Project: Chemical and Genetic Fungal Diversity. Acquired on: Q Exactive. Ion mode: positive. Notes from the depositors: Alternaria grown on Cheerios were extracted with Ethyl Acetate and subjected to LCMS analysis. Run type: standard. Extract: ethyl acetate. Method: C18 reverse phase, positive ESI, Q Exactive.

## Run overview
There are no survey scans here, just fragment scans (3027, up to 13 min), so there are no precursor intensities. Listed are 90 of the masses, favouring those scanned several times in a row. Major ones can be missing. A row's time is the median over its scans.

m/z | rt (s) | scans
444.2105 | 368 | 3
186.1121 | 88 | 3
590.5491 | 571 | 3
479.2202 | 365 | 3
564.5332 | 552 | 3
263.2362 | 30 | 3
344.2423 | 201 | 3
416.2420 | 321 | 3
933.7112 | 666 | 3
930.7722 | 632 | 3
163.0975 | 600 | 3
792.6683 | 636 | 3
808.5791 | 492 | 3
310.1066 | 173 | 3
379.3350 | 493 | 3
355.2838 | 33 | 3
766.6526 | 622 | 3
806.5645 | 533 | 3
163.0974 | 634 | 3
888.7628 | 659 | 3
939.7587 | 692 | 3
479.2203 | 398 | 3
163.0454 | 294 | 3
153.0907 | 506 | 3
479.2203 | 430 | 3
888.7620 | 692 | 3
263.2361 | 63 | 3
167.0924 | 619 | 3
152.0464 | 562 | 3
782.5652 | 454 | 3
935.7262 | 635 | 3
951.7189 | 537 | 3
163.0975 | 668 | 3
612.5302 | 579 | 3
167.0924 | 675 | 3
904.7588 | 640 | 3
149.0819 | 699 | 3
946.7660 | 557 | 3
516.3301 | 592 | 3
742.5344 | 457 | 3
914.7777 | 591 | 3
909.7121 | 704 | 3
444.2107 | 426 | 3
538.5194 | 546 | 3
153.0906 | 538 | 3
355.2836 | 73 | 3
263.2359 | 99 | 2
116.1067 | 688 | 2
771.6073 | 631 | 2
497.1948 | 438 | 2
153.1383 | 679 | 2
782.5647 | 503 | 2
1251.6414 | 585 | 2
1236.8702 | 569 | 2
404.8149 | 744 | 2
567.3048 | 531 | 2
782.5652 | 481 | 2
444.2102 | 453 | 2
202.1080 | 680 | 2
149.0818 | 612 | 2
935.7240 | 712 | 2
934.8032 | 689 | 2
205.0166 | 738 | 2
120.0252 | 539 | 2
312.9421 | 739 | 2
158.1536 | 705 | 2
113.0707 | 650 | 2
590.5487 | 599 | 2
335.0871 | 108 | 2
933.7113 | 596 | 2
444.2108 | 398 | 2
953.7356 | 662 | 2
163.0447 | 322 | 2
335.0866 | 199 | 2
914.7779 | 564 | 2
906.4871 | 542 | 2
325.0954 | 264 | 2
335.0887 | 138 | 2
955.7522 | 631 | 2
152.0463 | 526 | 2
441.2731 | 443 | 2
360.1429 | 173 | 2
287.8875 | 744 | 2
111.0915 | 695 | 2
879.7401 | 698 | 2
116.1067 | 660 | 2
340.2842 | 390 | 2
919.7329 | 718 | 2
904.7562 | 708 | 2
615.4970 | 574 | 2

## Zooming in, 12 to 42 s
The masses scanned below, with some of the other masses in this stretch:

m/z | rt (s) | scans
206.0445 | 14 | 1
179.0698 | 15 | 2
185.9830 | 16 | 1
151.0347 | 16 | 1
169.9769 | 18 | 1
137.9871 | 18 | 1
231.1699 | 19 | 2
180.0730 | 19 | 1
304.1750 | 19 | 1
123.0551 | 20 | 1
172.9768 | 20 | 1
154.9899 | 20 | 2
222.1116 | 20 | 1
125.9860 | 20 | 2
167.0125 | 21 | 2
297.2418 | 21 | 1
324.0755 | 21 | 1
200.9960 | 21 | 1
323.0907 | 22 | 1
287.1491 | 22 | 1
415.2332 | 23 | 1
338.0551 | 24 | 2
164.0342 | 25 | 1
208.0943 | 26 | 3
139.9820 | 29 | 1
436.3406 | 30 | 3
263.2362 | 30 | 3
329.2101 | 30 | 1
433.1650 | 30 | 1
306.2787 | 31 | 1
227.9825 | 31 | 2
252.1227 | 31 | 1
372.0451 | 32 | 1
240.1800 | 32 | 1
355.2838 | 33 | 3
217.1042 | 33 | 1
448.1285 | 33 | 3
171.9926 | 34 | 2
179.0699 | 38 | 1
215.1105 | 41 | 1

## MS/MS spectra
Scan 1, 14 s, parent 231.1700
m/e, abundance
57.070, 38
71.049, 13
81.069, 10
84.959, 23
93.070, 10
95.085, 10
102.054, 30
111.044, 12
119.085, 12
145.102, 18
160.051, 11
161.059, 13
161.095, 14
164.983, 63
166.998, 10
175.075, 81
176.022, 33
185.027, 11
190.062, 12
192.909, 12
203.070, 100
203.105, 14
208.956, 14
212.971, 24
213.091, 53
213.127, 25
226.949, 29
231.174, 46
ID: Best ion formula, uncertain: C11H23N2O3+. A better scan would help confirm this.

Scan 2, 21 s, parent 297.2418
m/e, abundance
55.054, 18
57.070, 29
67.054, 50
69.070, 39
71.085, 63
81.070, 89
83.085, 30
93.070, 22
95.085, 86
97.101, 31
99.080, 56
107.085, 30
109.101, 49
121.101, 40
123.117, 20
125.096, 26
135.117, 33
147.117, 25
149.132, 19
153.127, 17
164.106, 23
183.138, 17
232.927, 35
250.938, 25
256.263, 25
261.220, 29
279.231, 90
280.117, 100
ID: Composition C18H33O3+; not identified further.
Annotated peaks: 279.231: C18H31O2+ (H2O lost) | 261.220: C18H29O+ (2 H2O lost) | 183.138: C11H19O2+ | 153.127: C10H17O+ | 149.132: C11H17+ | 147.117: C11H15+ | 135.117: C10H15+ | 125.096: C8H13O+ | 123.117: C9H15+ | 121.101: C9H13+ | 109.101: C8H13+ | 107.085: C8H11+ | 99.080: C6H11O+ | 97.101: C7H13+ | 95.085: C7H11+ | 93.070: C7H9+ | 83.085: C6H11+ | 81.070: C6H9+ | 71.085: C5H11+ | 69.070: C5H9+ | 67.054: C5H7+ | 57.070: C4H9+ | 55.054: C4H7+

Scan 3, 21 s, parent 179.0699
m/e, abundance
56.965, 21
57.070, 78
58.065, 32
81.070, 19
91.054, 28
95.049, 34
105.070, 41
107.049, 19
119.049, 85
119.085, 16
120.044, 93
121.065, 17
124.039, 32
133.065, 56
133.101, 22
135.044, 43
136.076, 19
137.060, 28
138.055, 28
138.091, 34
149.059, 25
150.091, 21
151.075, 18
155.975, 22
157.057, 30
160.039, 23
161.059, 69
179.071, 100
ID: Likely formula C10H10O3 ([M+H]+, ion C10H11O3+).

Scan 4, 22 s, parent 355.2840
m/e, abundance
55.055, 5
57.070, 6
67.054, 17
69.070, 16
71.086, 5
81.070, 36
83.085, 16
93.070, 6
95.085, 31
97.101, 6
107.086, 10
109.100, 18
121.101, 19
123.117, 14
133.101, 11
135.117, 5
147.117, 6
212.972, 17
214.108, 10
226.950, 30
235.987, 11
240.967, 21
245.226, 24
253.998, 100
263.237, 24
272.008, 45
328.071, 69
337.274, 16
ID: Composition C21H39O4+; not identified further. Some main peaks are unassigned, so the spectrum may be mixed.

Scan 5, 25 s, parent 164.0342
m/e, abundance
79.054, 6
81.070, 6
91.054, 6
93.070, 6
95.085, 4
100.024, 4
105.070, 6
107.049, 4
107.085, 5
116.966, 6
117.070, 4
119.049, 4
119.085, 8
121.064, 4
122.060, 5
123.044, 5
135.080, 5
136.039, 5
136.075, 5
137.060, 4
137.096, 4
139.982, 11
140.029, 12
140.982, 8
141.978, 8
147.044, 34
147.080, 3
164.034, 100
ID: Best ion formula, uncertain: C8H6NO3+. This spectrum alone may not be enough to confirm it.

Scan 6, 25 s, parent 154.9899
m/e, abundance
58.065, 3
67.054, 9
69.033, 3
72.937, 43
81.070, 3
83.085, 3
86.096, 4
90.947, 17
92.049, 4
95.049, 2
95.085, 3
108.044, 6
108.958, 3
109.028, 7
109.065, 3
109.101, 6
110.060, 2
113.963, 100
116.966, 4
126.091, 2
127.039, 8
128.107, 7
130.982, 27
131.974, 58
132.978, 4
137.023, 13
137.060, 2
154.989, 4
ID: Reads as inorganic or metal-containing ion.

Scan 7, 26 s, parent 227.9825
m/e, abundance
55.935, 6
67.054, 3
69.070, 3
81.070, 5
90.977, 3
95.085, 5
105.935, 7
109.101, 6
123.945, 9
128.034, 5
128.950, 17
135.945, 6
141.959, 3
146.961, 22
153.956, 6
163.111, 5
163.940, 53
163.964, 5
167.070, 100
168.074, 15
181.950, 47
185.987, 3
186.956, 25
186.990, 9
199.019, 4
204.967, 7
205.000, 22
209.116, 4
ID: Probably not a sample metabolite as such: iron adduct ion, FeC6H8N2O4+.

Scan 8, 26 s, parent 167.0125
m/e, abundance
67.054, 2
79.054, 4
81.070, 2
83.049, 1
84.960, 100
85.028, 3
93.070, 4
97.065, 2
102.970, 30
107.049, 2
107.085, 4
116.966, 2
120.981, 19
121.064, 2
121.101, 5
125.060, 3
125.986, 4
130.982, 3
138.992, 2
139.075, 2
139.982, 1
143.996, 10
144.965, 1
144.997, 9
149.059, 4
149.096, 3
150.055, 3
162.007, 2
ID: Reads as inorganic or metal-containing ion.

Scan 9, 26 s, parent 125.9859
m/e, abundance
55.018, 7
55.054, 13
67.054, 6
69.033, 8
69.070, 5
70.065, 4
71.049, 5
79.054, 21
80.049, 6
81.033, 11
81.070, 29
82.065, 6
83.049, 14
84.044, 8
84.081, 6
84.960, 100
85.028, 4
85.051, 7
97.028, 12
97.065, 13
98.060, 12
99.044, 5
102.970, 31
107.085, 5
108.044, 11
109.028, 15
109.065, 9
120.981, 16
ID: Probably not a sample metabolite as such: calcium adduct ion, CaC3H4NO2+.

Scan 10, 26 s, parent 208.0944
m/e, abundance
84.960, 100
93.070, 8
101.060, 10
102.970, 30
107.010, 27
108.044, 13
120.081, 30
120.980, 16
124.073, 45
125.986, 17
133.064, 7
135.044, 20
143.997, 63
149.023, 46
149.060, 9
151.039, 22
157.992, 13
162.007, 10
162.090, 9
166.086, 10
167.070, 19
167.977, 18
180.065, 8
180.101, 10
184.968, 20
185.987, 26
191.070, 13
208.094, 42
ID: Best ion formula, uncertain: C9H15NNaO3+. Another ion of the same compound would help confirm this. Some main peaks are unassigned, so the spectrum may be mixed.

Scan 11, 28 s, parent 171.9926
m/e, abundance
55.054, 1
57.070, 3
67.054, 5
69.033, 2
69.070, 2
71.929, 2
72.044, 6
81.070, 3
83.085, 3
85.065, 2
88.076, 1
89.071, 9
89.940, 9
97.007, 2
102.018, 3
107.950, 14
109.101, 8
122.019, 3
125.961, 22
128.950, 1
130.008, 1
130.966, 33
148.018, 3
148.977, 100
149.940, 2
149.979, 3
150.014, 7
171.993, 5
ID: Reads as inorganic or metal-containing ion.

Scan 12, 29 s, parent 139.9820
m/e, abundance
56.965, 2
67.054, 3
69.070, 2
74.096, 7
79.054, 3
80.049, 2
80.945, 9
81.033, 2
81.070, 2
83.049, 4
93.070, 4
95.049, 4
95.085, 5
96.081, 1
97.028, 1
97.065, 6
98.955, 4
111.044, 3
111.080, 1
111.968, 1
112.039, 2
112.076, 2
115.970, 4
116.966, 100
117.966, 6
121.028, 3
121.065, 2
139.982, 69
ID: No confident formula. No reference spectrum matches.

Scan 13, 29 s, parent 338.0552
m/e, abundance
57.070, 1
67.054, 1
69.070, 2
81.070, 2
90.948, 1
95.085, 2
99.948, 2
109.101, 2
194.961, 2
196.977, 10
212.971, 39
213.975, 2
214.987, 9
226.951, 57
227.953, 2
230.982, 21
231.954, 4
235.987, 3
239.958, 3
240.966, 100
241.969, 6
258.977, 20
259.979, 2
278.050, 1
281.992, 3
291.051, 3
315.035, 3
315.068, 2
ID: Reads as inorganic or metal-containing ion.

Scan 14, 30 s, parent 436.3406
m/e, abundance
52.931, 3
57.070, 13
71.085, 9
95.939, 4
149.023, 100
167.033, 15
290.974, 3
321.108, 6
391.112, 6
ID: Likely formula C26H42O4 ([M+NH4]+, ion C26H46NO4+). Likely class: Benzene and substituted derivatives.
Candidates for C26H42O4 [M+NH4]+, with the chance of each: Dinonyl phthalate, CCCCCCCCCOC(=O)c1ccccc1C(=O)OCCCCCCCCC 0.11 | Octyl decyl phthalate, CCCCCCCCCCOC(=O)c1ccccc1C(=O)OCCCCCCCC 0.05 | 1-O-heptyl 2-O-undecyl benzene-1,2-dicarboxylate, CCCCCCCCCCCOC(=O)c1ccccc1C(=O)OCCCCCCC 0.04 | bis(2-ethylheptyl) benzene-1,2-dicarboxylate, CCCCCC(CC)COC(=O)c1ccccc1C(=O)OCC(CC)CCCCC 0.03 | other 0.77
Annotated peaks: 167.033: C8H7O4+ | 149.023: C8H5O3+ | 71.085: C5H11+ | 57.070: C4H9+

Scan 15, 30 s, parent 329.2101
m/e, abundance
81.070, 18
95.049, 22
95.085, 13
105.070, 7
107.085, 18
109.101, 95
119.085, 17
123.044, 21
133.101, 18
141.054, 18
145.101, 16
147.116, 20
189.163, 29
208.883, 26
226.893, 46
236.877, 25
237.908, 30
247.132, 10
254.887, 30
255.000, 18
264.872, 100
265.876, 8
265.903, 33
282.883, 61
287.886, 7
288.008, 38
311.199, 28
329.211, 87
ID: Best ion formula, uncertain: C21H29O3+.

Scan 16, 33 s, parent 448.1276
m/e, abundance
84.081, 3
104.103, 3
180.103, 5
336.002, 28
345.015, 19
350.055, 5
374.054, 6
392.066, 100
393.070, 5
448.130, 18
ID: Reads as metal adduct ion.

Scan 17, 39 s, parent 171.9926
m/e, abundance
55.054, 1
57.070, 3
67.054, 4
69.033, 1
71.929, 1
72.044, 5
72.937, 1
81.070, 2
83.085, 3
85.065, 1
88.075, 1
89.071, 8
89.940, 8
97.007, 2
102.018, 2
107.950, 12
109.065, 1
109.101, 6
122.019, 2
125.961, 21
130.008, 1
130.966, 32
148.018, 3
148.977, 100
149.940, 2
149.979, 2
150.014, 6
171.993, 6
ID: Reads as inorganic or metal-containing ion.

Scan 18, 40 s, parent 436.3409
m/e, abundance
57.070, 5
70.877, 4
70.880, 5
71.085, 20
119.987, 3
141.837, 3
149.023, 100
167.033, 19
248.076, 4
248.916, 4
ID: Likely formula C26H42O4 ([M+NH4]+, ion C26H46NO4+). Likely class: Benzene and substituted derivatives.
Candidates for C26H42O4 [M+NH4]+, with the chance of each: Dinonyl phthalate, CCCCCCCCCOC(=O)c1ccccc1C(=O)OCCCCCCCCC 0.11 | Octyl decyl phthalate, CCCCCCCCCCOC(=O)c1ccccc1C(=O)OCCCCCCCC 0.05 | 1-O-heptyl 2-O-undecyl benzene-1,2-dicarboxylate, CCCCCCCCCCCOC(=O)c1ccccc1C(=O)OCCCCCCC 0.04 | bis(2-ethylheptyl) benzene-1,2-dicarboxylate, CCCCCC(CC)COC(=O)c1ccccc1C(=O)OCC(CC)CCCCC 0.03 | other 0.77
Annotated peaks: 167.033: C8H7O4+ | 149.023: C8H5O3+ | 71.085: C5H11+ | 57.070: C4H9+

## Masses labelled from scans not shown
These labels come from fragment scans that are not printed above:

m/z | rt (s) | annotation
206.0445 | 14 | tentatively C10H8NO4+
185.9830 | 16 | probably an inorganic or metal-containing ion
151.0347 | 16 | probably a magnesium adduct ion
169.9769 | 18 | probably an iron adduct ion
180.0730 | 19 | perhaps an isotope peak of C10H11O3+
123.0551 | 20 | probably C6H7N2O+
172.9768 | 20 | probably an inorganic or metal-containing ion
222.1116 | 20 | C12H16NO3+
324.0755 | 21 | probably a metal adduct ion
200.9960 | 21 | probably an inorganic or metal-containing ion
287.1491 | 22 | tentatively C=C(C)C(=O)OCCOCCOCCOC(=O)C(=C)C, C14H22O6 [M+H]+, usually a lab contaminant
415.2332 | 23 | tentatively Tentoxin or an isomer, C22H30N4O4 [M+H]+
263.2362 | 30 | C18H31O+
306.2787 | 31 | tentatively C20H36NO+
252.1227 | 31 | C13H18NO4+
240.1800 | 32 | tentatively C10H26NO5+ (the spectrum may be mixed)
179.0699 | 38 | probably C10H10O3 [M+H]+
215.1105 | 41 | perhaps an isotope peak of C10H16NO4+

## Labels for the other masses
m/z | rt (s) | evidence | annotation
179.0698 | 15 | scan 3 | probably C10H10O3 [M+H]+
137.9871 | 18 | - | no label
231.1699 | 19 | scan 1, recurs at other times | tentatively C11H23N2O3+ (perhaps background, or a peak's tail)
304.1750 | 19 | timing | probably [M+NH4]+ of the molecule that gives 287.1491 (tentatively C=C(C)C(=O)OCCOCCOCCOC(=O)C(=C)C), usually a lab contaminant
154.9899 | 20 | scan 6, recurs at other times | probably an inorganic or metal-containing ion (perhaps background, or a peak's tail)
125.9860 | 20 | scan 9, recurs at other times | probably a calcium adduct ion (perhaps background, or a peak's tail)
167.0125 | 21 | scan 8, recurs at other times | probably an inorganic or metal-containing ion (perhaps background, or a peak's tail)
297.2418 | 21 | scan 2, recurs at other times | C18H33O3+ (perhaps background, or a peak's tail)
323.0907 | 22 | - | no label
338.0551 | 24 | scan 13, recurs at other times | probably an inorganic or metal-containing ion (perhaps background, or a peak's tail)
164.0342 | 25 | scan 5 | tentatively C8H6NO3+
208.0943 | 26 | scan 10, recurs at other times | tentatively C9H15NNaO3+ (the spectrum may be mixed) (perhaps background, or a peak's tail)
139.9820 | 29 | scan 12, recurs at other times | no label (perhaps background, or a peak's tail)
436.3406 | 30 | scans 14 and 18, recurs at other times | probably C26H42O4 [M+NH4]+ (perhaps background, or a peak's tail)
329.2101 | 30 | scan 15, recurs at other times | tentatively C21H29O3+ (perhaps background, or a peak's tail)
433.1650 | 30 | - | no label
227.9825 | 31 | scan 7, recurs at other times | probably an iron adduct ion (perhaps background, or a peak's tail)
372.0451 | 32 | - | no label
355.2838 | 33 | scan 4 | probably C21H39O4+ (the spectrum may be mixed)
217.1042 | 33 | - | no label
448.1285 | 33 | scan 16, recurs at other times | probably a metal adduct ion (perhaps background, or a peak's tail)
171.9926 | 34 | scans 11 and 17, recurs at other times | probably an inorganic or metal-containing ion (perhaps background, or a peak's tail)

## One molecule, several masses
- At 22 s, 2 masses probably come from one molecule, tentatively C=C(C)C(=O)OCCOCCOCCOC(=O)C(=C)C (C14H22O6), usually a lab contaminant: 287.1491 [M+H]+ and 304.1750 [M+NH4]+.